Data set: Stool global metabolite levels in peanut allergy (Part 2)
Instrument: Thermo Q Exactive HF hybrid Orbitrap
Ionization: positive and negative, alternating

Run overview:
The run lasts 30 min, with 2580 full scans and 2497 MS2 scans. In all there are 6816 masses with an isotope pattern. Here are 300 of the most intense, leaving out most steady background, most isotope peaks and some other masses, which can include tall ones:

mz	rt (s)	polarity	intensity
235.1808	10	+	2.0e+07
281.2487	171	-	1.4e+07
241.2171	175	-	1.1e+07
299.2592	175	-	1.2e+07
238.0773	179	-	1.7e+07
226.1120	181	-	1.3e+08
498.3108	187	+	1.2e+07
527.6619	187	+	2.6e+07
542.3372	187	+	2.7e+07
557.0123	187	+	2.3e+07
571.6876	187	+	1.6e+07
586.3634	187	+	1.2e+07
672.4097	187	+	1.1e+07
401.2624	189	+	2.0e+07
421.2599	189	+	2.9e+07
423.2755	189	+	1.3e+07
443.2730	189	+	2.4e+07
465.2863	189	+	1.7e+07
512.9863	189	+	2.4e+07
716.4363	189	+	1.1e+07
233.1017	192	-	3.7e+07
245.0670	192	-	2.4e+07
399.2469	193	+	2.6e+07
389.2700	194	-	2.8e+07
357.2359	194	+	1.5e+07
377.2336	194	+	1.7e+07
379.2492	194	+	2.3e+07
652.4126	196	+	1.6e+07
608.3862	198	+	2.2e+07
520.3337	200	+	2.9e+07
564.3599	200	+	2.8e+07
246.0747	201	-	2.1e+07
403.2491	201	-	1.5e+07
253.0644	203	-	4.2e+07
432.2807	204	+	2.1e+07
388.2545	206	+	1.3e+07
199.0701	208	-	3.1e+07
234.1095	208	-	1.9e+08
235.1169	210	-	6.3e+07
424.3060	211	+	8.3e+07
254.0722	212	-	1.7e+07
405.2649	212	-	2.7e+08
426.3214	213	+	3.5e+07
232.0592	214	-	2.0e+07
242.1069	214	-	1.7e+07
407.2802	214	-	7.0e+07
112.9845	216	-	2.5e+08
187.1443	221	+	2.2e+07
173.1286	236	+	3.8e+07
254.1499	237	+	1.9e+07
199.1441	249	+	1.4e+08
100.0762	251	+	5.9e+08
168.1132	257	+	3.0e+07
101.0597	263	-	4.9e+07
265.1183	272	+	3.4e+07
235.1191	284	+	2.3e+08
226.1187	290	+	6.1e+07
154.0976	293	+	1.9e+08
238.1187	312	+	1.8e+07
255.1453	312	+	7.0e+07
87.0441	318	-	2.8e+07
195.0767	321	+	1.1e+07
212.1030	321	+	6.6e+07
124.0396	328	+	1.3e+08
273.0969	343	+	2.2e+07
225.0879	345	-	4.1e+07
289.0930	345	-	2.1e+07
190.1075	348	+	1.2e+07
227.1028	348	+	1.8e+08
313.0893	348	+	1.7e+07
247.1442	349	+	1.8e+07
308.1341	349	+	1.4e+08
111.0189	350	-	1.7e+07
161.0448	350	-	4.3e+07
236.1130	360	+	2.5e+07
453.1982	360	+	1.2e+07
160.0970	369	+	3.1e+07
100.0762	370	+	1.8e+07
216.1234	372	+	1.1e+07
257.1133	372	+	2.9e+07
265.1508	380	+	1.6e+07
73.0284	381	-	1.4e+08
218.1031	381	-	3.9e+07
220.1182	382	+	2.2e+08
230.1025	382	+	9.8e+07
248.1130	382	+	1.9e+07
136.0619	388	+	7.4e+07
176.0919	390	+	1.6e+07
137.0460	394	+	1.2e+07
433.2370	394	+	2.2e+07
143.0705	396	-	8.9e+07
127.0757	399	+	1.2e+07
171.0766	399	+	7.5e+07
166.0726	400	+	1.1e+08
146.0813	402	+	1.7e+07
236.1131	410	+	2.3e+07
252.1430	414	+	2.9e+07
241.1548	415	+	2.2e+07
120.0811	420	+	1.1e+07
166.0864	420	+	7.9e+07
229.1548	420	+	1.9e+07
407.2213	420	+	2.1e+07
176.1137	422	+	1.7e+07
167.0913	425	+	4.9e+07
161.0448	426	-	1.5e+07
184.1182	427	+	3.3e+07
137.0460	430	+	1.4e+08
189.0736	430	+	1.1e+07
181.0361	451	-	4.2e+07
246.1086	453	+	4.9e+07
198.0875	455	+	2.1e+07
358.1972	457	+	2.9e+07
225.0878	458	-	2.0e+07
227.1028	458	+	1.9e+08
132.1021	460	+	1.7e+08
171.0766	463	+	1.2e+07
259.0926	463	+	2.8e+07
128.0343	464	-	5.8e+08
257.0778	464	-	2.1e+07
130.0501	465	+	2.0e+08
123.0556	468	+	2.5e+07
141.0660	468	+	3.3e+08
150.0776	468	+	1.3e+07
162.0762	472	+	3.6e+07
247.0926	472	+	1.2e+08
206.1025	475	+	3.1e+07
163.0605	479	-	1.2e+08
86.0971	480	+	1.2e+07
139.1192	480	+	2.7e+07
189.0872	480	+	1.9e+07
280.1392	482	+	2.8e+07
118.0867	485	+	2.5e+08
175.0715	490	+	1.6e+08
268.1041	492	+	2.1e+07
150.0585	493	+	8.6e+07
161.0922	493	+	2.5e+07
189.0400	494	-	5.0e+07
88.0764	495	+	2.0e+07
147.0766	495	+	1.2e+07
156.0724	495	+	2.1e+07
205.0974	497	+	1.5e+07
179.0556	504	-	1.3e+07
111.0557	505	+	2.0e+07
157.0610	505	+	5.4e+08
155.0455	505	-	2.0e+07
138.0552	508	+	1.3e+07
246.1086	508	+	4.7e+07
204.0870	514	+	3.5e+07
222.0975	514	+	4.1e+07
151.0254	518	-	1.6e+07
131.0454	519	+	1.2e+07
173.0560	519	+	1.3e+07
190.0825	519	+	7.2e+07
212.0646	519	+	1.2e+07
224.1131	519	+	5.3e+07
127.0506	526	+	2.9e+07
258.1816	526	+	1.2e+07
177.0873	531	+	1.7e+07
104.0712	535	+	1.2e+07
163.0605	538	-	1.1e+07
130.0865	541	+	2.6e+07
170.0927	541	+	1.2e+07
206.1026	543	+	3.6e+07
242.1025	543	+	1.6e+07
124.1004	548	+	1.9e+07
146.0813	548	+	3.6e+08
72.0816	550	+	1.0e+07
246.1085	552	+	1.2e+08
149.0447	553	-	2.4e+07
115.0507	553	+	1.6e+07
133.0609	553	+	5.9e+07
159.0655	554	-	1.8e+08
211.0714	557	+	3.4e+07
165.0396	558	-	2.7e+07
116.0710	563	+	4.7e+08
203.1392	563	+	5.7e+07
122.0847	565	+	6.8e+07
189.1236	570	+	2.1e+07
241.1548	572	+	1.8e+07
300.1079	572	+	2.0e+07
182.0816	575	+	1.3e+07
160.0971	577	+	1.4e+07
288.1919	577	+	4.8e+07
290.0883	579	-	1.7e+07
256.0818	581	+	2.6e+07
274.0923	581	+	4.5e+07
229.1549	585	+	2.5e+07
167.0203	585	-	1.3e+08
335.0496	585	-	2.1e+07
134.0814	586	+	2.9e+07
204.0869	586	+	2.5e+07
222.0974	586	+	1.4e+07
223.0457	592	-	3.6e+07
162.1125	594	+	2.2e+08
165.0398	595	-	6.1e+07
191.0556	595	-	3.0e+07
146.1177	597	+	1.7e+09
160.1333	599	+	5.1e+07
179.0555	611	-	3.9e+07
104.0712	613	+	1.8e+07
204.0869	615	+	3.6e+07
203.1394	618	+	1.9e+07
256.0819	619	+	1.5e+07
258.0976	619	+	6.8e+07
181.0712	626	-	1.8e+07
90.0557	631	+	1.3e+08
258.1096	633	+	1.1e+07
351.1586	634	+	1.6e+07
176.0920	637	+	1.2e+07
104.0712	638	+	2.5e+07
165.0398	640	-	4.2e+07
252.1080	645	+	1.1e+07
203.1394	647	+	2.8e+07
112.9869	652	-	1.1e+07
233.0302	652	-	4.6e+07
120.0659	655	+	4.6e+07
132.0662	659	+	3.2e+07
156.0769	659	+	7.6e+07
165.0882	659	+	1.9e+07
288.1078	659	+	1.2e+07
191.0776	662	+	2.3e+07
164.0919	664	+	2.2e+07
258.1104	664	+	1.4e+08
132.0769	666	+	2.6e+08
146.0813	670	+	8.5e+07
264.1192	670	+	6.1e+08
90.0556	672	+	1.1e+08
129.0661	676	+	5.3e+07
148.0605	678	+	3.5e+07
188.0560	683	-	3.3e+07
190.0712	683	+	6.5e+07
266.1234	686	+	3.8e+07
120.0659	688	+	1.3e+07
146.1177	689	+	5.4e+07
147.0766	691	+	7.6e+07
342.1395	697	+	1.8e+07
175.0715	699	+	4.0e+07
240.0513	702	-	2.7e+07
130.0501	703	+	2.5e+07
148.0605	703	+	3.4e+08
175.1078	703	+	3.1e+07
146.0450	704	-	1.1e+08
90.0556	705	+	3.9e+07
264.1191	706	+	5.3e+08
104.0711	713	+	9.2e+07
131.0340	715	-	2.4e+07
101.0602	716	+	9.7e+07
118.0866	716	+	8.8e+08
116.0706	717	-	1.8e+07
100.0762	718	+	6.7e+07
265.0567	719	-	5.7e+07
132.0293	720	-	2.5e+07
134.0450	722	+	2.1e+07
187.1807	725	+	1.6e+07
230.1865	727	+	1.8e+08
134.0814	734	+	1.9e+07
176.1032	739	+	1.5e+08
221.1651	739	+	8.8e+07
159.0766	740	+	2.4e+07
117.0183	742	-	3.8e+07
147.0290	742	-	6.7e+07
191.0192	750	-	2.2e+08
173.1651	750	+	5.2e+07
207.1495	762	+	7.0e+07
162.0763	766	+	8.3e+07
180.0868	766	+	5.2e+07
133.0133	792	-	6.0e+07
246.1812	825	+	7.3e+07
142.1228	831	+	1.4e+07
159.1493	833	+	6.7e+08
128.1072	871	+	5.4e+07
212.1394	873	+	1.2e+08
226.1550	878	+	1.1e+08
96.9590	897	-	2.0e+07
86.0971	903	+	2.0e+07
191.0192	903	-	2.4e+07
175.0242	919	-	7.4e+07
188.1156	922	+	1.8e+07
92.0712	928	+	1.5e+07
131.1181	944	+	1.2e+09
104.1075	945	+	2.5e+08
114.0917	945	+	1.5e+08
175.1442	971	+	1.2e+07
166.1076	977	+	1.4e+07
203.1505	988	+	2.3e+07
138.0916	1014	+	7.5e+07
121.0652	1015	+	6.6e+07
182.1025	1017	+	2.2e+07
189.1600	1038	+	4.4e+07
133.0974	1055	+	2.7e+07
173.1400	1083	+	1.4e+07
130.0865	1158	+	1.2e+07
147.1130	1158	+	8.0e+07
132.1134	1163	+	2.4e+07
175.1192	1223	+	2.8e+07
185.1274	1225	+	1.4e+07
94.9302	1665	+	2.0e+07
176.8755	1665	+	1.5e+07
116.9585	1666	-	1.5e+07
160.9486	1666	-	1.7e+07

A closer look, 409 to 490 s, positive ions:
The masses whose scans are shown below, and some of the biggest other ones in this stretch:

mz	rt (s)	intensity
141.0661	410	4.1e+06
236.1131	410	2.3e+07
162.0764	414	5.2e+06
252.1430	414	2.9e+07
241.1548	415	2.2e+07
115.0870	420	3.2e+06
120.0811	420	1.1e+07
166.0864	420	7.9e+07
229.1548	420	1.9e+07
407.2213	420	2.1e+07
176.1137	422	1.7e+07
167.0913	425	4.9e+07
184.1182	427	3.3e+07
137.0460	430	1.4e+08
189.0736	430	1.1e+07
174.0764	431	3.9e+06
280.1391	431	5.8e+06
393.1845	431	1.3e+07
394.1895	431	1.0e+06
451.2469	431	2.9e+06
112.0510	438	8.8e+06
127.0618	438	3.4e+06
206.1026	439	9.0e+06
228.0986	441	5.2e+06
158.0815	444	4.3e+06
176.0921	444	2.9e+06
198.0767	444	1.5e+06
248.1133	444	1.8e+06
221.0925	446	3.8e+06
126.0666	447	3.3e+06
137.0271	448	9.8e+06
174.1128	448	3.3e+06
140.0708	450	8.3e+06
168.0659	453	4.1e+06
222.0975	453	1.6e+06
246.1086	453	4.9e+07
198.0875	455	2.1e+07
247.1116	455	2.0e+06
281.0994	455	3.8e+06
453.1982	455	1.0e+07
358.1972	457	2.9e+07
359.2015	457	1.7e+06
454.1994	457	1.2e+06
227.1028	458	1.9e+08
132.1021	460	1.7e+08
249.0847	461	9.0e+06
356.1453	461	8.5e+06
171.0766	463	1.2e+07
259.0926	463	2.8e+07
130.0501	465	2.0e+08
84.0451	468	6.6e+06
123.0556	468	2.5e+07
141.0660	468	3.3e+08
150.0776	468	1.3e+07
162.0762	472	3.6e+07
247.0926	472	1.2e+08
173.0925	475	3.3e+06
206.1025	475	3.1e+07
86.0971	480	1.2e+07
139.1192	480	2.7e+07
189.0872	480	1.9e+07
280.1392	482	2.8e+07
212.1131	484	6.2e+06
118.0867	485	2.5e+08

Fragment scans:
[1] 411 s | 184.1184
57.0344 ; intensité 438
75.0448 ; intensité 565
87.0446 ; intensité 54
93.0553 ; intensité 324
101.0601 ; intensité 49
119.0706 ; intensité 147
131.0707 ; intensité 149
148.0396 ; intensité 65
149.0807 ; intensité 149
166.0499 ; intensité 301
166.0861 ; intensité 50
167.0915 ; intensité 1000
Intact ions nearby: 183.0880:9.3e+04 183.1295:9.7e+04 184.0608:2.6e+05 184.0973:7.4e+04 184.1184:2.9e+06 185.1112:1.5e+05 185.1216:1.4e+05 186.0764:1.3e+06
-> Ion C6H18NO5+, likely [M+NH4]+ of C6H14O5; structure open. Class: Glycerolipids.
Ranked candidates for C6H14O5 [M+NH4]+: Diglycerol, OCC(O)COCC(O)CO: 0.48; not listed: 0.52
Peaks: m/z 57.0344 C3H5O+; m/z 75.0448 C3H7O2+; m/z 87.0446 C4H7O2+; m/z 93.0553 C3H9O3+ (loss of C3H9NO2); m/z 101.0601 C5H9O2+; m/z 119.0706 C5H11O3+; m/z 131.0707 C6H11O3+ (loss of 2 H2O + NH3); m/z 149.0807 C6H13O4+ (loss of H2O + NH3); m/z 167.0915 C6H15O5+ (loss of NH3)

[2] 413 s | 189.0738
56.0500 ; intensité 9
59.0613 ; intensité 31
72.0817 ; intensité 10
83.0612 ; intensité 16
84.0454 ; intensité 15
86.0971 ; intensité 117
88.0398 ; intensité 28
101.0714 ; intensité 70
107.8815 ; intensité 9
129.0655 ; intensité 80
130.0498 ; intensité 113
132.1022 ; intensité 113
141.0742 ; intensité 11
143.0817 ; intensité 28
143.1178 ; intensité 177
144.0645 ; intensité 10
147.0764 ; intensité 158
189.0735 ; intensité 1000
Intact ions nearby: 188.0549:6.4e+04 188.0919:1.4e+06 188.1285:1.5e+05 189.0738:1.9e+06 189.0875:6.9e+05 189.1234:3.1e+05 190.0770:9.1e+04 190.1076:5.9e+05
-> Elutes with scan 1, and the two masses fit one molecule, C6H14O5, as [M+NH4]+ there and [M+Na]+ here. From this scan alone: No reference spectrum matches. No confident formula. By mass alone: 147.0764 C5H11N2O3+, 130.0498 C5H8NO3+, 129.0655 C5H9N2O2+, 84.0454 C4H6NO+, 83.0612 C4H7N2+, 59.0613 C2H7N2+, 56.0500 C3H6N+.

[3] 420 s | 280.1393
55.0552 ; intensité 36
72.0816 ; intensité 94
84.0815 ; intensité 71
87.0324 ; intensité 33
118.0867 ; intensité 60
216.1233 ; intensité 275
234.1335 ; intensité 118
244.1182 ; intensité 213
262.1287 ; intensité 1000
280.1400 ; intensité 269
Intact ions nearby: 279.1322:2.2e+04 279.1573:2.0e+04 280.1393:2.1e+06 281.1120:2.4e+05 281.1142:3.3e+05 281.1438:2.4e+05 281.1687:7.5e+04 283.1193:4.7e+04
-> Ion C11H22NO7+, likely [M+H]+ of C11H21NO7; structure open.
Ranked candidates for C11H21NO7 [M+H]+: N-(1-Deoxy-1-fructosyl)valine, CC(C)C(NCC1(O)OC(CO)C(O)C1O)C(=O)O: 0.15; CC(C)C(NCC(=O)C(O)C(O)C(O)CO)C(=O)O: 0.08; N-(1-deoxy-fructopyranos-1-yl)-valine betaine, CC(C)C(NCC1(O)OCC(O)C(O)C1O)C(=O)O: 0.07; not listed: 0.70
Peaks: m/z 72.0816 C4H10N+; m/z 84.0815 C5H10N+ (loss of C6H12O7); m/z 118.0867 C5H12NO2+ (loss of C6H10O5); m/z 216.1233 C10H18NO4+ (loss of CH2O2 + H2O); m/z 234.1335 C10H20NO5+ (loss of CH2O2); m/z 244.1182 C11H18NO5+ (loss of 2 H2O); m/z 262.1287 C11H20NO6+ (loss of H2O); m/z 280.1400 C11H22NO7+ (precursor)

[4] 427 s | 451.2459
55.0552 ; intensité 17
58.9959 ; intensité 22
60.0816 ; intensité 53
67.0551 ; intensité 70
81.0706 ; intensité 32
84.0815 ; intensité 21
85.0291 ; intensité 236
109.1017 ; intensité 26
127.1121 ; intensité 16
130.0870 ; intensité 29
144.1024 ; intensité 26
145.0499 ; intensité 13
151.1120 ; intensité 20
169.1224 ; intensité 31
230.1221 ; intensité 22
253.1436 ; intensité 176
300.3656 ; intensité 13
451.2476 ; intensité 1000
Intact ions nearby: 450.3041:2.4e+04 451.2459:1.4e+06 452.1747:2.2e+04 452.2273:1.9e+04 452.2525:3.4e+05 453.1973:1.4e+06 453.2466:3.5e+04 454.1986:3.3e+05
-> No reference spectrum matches. No confident formula. By mass alone: 130.0870 C6H12NO2+, 109.1017 C8H13+, 85.0291 C4H5O2+, 84.0815 C5H10N+, 81.0706 C6H9+, 67.0551 C5H7+, 60.0816 C3H10N+, 55.0552 C4H7+.

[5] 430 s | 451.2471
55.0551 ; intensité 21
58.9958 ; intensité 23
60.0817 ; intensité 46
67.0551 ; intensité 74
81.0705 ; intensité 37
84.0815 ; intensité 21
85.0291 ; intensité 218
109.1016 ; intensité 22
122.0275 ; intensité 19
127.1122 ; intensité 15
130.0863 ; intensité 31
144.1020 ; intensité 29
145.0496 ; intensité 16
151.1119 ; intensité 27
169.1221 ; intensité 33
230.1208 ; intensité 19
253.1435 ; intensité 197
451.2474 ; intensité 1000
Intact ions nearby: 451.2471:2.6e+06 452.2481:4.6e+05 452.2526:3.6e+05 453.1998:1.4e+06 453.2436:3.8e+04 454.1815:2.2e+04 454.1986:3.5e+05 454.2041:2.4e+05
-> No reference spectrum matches. No confident formula. By mass alone: 109.1016 C8H13+, 85.0291 C4H5O2+, 84.0815 C5H10N+, 81.0705 C6H9+, 67.0551 C5H7+, 60.0817 C3H10N+, 55.0551 C4H7+.

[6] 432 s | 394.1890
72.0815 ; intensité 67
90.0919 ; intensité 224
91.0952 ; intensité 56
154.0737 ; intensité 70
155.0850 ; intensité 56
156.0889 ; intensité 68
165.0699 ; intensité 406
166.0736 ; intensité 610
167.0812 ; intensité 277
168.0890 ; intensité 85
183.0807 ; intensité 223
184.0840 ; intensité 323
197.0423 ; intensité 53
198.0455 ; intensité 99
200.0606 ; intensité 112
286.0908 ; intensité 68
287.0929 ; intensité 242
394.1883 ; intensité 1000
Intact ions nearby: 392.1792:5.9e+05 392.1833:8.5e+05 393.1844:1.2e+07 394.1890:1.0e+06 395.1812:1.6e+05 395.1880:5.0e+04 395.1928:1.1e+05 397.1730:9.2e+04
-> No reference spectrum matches. No confident formula. By mass alone: 90.0919 C4H12NO+, 72.0815 C4H10N+.

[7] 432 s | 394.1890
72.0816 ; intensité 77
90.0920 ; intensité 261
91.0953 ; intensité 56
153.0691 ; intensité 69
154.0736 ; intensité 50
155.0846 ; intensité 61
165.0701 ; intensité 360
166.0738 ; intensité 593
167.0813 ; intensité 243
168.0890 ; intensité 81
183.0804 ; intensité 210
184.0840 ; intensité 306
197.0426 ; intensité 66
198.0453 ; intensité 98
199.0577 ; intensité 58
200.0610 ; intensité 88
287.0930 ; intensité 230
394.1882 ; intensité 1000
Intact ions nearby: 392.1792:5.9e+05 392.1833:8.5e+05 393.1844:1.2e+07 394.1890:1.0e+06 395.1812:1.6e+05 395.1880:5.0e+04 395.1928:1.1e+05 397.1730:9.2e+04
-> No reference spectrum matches. No confident formula. By mass alone: 90.0920 C4H12NO+, 72.0816 C4H10N+.

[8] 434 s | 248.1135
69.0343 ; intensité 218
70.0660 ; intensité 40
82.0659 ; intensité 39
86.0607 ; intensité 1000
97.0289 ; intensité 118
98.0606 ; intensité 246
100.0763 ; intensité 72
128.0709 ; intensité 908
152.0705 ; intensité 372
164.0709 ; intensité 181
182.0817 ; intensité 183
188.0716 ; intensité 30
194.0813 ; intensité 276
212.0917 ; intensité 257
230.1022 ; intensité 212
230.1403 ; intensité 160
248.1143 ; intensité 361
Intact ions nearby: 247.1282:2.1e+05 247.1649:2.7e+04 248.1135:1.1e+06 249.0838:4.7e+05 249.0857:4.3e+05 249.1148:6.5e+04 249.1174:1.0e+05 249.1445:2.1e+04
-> Ion C10H18NO6+, likely [M+H]+ of C10H17NO6; structure open.
Ranked candidates for C10H17NO6 [M+H]+: O=C1CCCN1C1OC(CO)C(O)C(O)C1O (in silico): 0.12; 1-[(2,3,4,5-tetrahydroxyoxan-2-yl)methyl]pyrrolidin-2-one, O=C1CCCN1CC1(O)OCC(O)C(O)C1O: 0.05; not listed: 0.83
Peaks: m/z 69.0343 C4H5O+ (loss of C6H13NO5); m/z 86.0607 C4H8NO+ (loss of C6H10O5); m/z 97.0289 C5H5O2+ (loss of C5H13NO4); m/z 98.0606 C5H8NO+ (loss of C5H10O5); m/z 100.0763 C5H10NO+ (loss of C5H8O5); m/z 128.0709 C6H10NO2+ (loss of C4H8O4); m/z 152.0705 C8H10NO2+; m/z 164.0709 C9H10NO2+; m/z 182.0817 C9H12NO3+; m/z 194.0813 C10H12NO3+ (loss of 3 H2O); m/z 212.0917 C10H14NO4+ (loss of 2 H2O); m/z 230.1022 C10H16NO5+ (loss of H2O); m/z 248.1143 C10H18NO6+ (precursor)

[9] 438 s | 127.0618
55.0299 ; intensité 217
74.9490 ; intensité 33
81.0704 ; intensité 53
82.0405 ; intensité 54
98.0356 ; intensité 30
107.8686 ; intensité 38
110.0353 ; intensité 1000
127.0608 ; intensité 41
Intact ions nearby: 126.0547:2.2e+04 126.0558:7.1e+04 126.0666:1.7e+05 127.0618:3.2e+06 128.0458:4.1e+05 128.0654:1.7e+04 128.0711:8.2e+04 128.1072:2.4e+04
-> Tentatively 5-Aminoimidazole-4-carboxamide, NC(=O)c1nc[nH]c1N or a related isomer (C4H6N4O, [M+H]+).
Ranked candidates for C4H6N4O [M+H]+: 5-Aminoimidazole-4-carboxamide, NC(=O)c1nc[nH]c1N: 0.28; not listed: 0.72
Peaks: m/z 55.0299 C2H3N2+ (loss of C2H4N2O); m/z 82.0405 C3H4N3+ (loss of CH3NO); m/z 110.0353 C4H4N3O+ (loss of NH3); m/z 127.0608 C4H7N4O+ (precursor)

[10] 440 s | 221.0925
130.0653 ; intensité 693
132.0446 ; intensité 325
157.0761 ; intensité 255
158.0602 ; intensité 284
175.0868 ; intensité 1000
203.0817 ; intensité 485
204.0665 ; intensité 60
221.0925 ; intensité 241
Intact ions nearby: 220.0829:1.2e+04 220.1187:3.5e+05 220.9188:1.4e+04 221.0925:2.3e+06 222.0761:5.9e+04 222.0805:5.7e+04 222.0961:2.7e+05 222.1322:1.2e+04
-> [M+H]+ of C11H12N2O3; best candidate, uncertain: Oxindolylalanine, NC(CC1C(=O)Nc2ccccc21)C(=O)O.
Ranked candidates for C11H12N2O3 [M+H]+: Oxindolylalanine, NC(CC1C(=O)Nc2ccccc21)C(=O)O: 0.63; O=C(O)C1CC2c3ccccc3NOC2N1: 0.04; 2-(3-amino-2-oxo-3,4-dihydro-1H-quinolin-4-yl)acetic acid, NC1C(=O)Nc2ccccc2C1CC(=O)O: 0.04; O=C(O)C1CC2(O)c3ccccc3NC2N1: 0.03; not listed: 0.26
Peaks: m/z 130.0653 C9H8N+ (loss of C2H5NO3); m/z 132.0446 C8H6NO+ (loss of C3H7NO2); m/z 157.0761 C10H9N2+ (loss of CH2O2 + H2O); m/z 158.0602 C10H8NO+ (loss of CH5NO2); m/z 175.0868 C10H11N2O+ (loss of CH2O2); m/z 203.0817 C11H11N2O2+ (loss of H2O); m/z 204.0665 C11H10NO3+ (loss of NH3); m/z 221.0925 C11H13N2O3+ (precursor)

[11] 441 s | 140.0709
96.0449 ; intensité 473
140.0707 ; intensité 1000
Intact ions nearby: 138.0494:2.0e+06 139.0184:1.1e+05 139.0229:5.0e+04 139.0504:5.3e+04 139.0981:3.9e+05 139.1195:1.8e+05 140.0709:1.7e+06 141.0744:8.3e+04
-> Ion C7H10NO2+, likely [M+H]+ of C7H9NO2; structure open. A better scan would help confirm this.
Peaks: m/z 96.0449 C5H6NO+ (loss of C2H4O); m/z 140.0707 C7H10NO2+ (precursor)

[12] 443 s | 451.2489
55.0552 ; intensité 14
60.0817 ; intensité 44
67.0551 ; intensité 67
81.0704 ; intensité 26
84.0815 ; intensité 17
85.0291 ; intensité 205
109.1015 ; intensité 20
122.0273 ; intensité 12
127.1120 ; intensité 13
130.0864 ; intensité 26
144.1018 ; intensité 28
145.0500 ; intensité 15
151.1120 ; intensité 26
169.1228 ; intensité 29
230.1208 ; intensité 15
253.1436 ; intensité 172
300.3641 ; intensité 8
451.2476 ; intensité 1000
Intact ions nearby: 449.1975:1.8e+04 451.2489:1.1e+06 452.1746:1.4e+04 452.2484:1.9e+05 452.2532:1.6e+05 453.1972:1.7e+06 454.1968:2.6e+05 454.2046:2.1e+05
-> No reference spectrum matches. No confident formula. By mass alone: 109.1015 C8H13+, 85.0291 C4H5O2+, 84.0815 C5H10N+, 81.0704 C6H9+, 67.0551 C5H7+, 60.0817 C3H10N+, 55.0552 C4H7+.

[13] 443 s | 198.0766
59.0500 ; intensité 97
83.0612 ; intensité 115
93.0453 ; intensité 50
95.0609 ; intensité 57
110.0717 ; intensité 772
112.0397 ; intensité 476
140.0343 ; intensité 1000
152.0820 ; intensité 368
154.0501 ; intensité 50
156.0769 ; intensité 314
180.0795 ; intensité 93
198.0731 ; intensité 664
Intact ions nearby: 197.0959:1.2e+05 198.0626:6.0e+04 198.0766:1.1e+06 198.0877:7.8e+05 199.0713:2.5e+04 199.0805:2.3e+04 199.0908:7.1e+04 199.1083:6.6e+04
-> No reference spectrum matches. No confident formula. By mass alone: 140.0343 C6H6NO3+, 112.0397 C5H6NO2+, 95.0609 C5H7N2+, 59.0500 C3H7O+.

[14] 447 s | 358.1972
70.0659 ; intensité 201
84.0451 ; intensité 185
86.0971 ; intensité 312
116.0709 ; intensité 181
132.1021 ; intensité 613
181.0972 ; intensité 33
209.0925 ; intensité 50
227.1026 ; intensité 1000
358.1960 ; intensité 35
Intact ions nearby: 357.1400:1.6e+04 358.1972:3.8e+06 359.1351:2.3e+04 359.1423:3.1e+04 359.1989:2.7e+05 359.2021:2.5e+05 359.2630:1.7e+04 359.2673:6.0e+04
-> Ion C16H28N3O6+, likely [M+H]+ of C16H27N3O6; structure open.
Peaks: m/z 70.0659 C4H8N+; m/z 84.0451 C4H6NO+; m/z 86.0971 C5H12N+; m/z 116.0709 C5H10NO2+; m/z 132.1021 C6H14NO2+; m/z 209.0925 C10H13N2O3+ (loss of C6H15NO3); m/z 227.1026 C10H15N2O4+ (loss of C6H13NO2); m/z 358.1960 C16H28N3O6+ (precursor)

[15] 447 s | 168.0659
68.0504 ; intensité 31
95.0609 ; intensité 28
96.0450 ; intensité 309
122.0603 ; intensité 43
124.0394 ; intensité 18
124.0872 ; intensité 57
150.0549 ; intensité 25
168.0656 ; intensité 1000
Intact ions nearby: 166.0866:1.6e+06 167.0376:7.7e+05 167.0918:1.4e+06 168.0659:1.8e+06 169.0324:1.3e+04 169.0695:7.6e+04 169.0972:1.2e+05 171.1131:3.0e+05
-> [M+H]+ of C8H9NO3; best candidate, uncertain: 2-(4-oxo-1-pyridinyl)propanoic acid, CC(C(=O)O)n1ccc(=O)cc1.
Ranked candidates: 2-(4-oxo-1-pyridinyl)propanoic acid, CC(C(=O)O)n1ccc(=O)cc1 as [M+H]+: 0.60; 2-(3-hydroxypyridin-1-ium-1-yl)propanoic acid, CC(C(=O)O)[n+]1cccc(O)c1 as [M+H]+: 0.08; not listed: 0.32
Peaks: m/z 68.0504 C4H6N+ (loss of C4H4O3); m/z 96.0450 C5H6NO+ (loss of C3H4O2); m/z 122.0603 C7H8NO+ (loss of CH2O2); m/z 124.0394 C6H6NO2+ (loss of C2H4O); m/z 150.0549 C8H8NO2+ (loss of H2O); m/z 168.0656 C8H10NO3+ (precursor)

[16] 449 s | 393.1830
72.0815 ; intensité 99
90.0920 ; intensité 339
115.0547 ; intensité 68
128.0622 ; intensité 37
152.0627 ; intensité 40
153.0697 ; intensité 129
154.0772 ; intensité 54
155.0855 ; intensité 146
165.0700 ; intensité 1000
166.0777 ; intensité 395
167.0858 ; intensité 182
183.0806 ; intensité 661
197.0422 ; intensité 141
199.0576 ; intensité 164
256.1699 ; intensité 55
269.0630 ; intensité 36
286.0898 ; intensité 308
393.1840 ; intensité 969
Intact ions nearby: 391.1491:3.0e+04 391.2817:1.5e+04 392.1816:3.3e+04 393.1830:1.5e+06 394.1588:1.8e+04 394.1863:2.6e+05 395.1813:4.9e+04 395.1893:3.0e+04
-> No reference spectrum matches. No confident formula. By mass alone: 155.0855 C12H11+, 115.0547 C9H7+, 90.0920 C4H12NO+, 72.0815 C4H10N+.

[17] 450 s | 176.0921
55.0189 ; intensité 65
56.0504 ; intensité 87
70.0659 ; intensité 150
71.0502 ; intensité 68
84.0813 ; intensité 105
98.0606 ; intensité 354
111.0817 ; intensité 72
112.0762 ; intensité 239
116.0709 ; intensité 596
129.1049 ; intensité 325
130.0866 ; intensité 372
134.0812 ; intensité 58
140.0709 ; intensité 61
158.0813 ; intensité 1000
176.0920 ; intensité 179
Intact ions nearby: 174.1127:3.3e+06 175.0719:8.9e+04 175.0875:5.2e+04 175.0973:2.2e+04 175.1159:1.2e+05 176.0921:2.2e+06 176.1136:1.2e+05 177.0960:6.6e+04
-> Composition C7H14NO4+; not identified further.
Peaks: m/z 55.0189 C3H3O+ (loss of C4H11NO3); m/z 56.0504 C3H6N+ (loss of C4H8O4); m/z 70.0659 C4H8N+ (loss of C3H6O4); m/z 71.0502 C4H7O+ (loss of C3H7NO3); m/z 84.0813 C5H10N+ (loss of C2H4O4); m/z 98.0606 C5H8NO+ (loss of C2H6O3); m/z 112.0762 C6H10NO+ (loss of CH2O2 + H2O); m/z 116.0709 C5H10NO2+ (loss of C2H4O2); m/z 130.0866 C6H12NO2+ (loss of CH2O2); m/z 134.0812 C5H12NO3+ (loss of C2H2O); m/z 140.0709 C7H10NO2+ (loss of 2 H2O); m/z 158.0813 C7H12NO3+ (loss of H2O); m/z 176.0920 C7H14NO4+ (precursor)

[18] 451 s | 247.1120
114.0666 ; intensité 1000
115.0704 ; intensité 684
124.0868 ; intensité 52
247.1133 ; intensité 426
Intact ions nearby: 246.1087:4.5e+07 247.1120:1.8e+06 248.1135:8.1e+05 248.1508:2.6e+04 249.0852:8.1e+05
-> Ion C9H16N3O5+, likely [M+H]+ of C9H15N3O5; structure open. What was isolated is the M+1 isotope of that ion.

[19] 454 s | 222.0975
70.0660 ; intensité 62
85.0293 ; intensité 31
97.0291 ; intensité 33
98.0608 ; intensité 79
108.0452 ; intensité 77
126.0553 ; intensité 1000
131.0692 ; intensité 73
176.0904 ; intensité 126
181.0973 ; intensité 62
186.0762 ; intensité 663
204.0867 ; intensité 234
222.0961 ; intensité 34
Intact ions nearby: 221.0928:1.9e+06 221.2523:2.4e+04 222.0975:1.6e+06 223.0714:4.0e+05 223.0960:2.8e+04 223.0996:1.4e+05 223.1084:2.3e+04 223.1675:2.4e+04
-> Ion C8H16NO6+, likely [M+H]+ of C8H15NO6; structure open.
Peaks: m/z 70.0660 C4H8N+ (loss of C4H8O6); m/z 98.0608 C5H8NO+ (loss of C3H8O5); m/z 108.0452 C6H6NO+; m/z 126.0553 C6H8NO2+; m/z 186.0762 C8H12NO4+ (loss of 2 H2O); m/z 204.0867 C8H14NO5+ (loss of H2O); m/z 222.0961 C8H16NO6+ (precursor)

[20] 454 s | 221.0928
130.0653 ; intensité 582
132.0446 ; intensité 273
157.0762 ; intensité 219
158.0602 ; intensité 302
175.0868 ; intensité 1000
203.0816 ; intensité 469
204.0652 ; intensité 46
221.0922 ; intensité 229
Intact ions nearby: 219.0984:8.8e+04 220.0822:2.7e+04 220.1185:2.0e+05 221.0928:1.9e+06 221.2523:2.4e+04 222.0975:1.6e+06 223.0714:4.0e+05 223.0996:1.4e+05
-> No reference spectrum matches. No confident formula. Neutral losses: H2O to 203.0816, CH2O2 to 175.0868, CH2O2 + H2O to 157.0762. By mass alone: 157.0762 C10H9N2+, 130.0653 C9H8N+.

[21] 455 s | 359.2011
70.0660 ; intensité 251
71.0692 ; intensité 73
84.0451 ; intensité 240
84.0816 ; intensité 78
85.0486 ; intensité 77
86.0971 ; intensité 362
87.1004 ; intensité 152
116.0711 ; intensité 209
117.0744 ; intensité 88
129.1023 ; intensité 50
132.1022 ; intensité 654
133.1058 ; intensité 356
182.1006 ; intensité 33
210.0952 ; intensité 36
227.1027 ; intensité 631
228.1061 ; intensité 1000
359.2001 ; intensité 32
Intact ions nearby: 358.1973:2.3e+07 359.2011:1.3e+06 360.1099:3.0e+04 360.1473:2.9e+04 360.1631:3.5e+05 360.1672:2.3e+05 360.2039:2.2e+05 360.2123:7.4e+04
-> Ion C16H28N3O6+, likely [M+H]+ of C16H27N3O6; structure open. What was isolated is the M+1 isotope of that ion.

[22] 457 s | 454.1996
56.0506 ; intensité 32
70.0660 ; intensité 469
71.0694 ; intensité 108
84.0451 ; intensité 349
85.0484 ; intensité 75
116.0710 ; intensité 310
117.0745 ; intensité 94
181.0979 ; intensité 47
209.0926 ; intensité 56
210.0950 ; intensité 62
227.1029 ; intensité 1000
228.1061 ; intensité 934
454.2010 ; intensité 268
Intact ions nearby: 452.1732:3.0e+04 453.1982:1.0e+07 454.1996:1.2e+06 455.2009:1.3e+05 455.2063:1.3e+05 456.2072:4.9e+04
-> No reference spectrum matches. No confident formula. By mass alone: 116.0710 C5H10NO2+, 84.0451 C4H6NO+, 70.0660 C4H8N+.

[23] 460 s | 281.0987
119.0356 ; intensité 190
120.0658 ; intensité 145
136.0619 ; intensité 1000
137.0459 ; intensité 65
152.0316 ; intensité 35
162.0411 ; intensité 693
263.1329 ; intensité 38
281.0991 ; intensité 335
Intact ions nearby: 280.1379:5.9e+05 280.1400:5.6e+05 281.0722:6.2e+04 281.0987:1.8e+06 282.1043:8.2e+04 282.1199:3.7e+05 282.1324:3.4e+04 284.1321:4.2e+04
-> [M+H]+ of C10H12N6O4; best candidate, uncertain: 3-hydroxy-2-(7H-purin-6-ylcarbamoylamino)butanoic acid, CC(O)C(NC(=O)Nc1ncnc2nc[nH]c12)C(=O)O.
Ranked candidates for C10H12N6O4 [M+H]+: 3-hydroxy-2-(7H-purin-6-ylcarbamoylamino)butanoic acid, CC(O)C(NC(=O)Nc1ncnc2nc[nH]c12)C(=O)O: 0.65; not listed: 0.35
Peaks: m/z 119.0356 C5H3N4+ (loss of C5H10N2O4); m/z 120.0658 C4H10NO3+ (loss of C6H3N5O); m/z 136.0619 C5H6N5+ (loss of C5H7NO4); m/z 137.0459 C5H5N4O+ (loss of C5H8N2O3); m/z 162.0411 C6H4N5O+ (loss of C4H9NO3); m/z 281.0991 C10H13N6O4+ (precursor)

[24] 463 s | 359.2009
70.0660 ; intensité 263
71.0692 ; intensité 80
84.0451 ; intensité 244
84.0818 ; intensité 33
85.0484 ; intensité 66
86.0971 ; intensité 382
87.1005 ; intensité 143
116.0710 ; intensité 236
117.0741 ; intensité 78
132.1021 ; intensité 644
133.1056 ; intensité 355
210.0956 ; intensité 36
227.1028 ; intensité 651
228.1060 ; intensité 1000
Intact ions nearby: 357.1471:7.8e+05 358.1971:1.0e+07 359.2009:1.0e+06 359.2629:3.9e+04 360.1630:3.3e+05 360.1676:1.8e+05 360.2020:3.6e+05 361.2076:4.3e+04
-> Ion C16H28N3O6+, likely [M+H]+ of C16H27N3O6; structure open. What was isolated is the M+1 isotope of that ion.

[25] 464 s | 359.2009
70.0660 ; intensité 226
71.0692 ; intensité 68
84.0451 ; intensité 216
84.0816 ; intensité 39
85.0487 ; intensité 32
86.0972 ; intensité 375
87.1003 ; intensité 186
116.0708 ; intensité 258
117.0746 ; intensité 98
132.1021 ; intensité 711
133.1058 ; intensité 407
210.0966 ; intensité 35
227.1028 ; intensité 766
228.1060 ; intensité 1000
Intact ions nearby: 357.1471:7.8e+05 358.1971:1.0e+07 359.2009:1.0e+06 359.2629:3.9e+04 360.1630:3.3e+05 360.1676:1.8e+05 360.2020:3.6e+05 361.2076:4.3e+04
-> Ion C16H28N3O6+, likely [M+H]+ of C16H27N3O6; structure open. Class: Carboxylic acids and derivatives. What was isolated is the M+1 isotope of that ion.

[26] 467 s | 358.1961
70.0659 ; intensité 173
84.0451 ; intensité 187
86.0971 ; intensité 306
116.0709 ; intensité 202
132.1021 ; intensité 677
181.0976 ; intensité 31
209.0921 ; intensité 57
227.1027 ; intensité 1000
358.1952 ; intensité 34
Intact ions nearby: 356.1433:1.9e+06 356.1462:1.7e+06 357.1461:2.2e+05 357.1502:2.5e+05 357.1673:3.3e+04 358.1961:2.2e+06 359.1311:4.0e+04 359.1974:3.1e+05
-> Ion C16H28N3O6+, likely [M+H]+ of C16H27N3O6; structure open. Class: Carboxylic acids and derivatives.
Peaks: m/z 70.0659 C4H8N+; m/z 84.0451 C4H6NO+; m/z 86.0971 C5H12N+; m/z 116.0709 C5H10NO2+; m/z 132.1021 C6H14NO2+; m/z 209.0921 C10H13N2O3+ (loss of C6H15NO3); m/z 227.1027 C10H15N2O4+ (loss of C6H13NO2); m/z 358.1952 C16H28N3O6+ (precursor)

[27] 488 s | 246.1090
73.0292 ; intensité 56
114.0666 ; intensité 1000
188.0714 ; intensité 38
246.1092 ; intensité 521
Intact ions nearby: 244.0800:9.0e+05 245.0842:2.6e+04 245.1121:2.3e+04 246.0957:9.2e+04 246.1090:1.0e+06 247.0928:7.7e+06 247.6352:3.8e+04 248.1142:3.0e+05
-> Ion C9H16N3O5+, likely [M+H]+ of C9H15N3O5; structure open.
Peaks: m/z 73.0292 C3H5O2+ (loss of C6H11N3O3); m/z 114.0666 C4H8N3O+ (loss of C5H8O4); m/z 246.1092 C9H16N3O5+ (precursor)

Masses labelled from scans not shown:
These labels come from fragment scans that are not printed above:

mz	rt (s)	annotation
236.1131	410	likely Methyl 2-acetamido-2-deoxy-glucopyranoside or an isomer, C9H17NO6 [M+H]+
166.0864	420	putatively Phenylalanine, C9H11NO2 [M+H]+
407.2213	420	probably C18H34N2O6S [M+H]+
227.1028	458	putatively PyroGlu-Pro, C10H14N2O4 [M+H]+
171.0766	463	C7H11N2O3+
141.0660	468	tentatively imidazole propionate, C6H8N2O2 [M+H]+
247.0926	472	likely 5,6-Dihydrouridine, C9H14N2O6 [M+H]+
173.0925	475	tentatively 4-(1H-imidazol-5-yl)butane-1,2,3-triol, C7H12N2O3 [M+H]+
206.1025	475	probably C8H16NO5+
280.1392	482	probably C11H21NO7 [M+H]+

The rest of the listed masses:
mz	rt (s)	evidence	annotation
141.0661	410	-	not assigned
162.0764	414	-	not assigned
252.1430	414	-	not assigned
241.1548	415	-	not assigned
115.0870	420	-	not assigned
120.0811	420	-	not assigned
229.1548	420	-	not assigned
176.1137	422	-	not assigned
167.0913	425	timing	probably [M+H]+ of the molecule that gives 184.1182 (C6H14O5)
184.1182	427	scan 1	probably C6H14O5 [M+NH4]+
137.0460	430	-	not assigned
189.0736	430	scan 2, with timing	probably [M+Na]+ of the molecule that gives 184.1182 (C6H14O5)
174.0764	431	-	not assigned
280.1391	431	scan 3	probably C11H21NO7 [M+H]+
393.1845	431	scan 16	not assigned
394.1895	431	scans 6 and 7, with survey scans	probably an isotope peak of 393.1845
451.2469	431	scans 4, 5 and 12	not assigned
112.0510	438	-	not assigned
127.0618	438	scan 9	tentatively 5-Aminoimidazole-4-carboxamide or an isomer, C4H6N4O [M+H]+
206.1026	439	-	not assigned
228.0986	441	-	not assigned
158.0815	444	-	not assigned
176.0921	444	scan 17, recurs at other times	C7H14NO4+ (perhaps background, or a peak's tail)
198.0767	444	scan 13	not assigned
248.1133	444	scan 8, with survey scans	probably an isotope peak of 246.1086, and not the ion that its scan alone suggests
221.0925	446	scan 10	tentatively Oxindolylalanine, C11H12N2O3 [M+H]+
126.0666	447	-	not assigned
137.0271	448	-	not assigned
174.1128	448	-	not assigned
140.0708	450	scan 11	probably C7H9NO2 [M+H]+
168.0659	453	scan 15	tentatively 2-(4-oxo-1-pyridinyl)propanoic acid, C8H9NO3 [M+H]+
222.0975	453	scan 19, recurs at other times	probably C8H15NO6 [M+H]+ (perhaps background, or a peak's tail)
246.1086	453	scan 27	probably C9H15N3O5 [M+H]+
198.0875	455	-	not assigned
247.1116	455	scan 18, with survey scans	probably an isotope peak of 246.1086
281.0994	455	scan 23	tentatively 3-hydroxy-2-(7H-purin-6-ylcarbamoylamino)butanoic acid, C10H12N6O4 [M+H]+
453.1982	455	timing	probably [2M+H]+ of the molecule that gives 227.1028 (putatively PyroGlu-Pro)
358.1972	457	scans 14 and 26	probably C16H27N3O6 [M+H]+
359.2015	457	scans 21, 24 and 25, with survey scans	probably an isotope peak of 358.1972
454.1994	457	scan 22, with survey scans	probably an isotope peak of 453.1982
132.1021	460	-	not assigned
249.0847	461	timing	probably [M+Na]+ of the molecule that gives 227.1028 (putatively PyroGlu-Pro)
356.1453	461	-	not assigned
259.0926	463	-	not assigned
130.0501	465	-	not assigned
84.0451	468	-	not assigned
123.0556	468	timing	probably [M+H-H2O]+ of the molecule that gives 141.0660 (tentatively imidazole propionate)
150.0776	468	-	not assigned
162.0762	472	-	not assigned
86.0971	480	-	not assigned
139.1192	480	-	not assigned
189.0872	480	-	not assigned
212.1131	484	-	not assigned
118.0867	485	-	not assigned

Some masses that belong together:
- At 427 s, 3 masses probably come from one molecule, C6H14O5: 184.1182 [M+NH4]+, 167.0913 [M+H]+ and 189.0736 [M+Na]+.
- At 458 s, 3 masses probably come from one molecule, putatively PyroGlu-Pro (C10H14N2O4): 227.1028 [M+H]+, 249.0847 [M+Na]+ and 453.1982 [2M+H]+.
- At 468 s, 2 masses probably come from one molecule, tentatively imidazole propionate (C6H8N2O2): 141.0660 [M+H]+ and 123.0556 [M+H-H2O]+.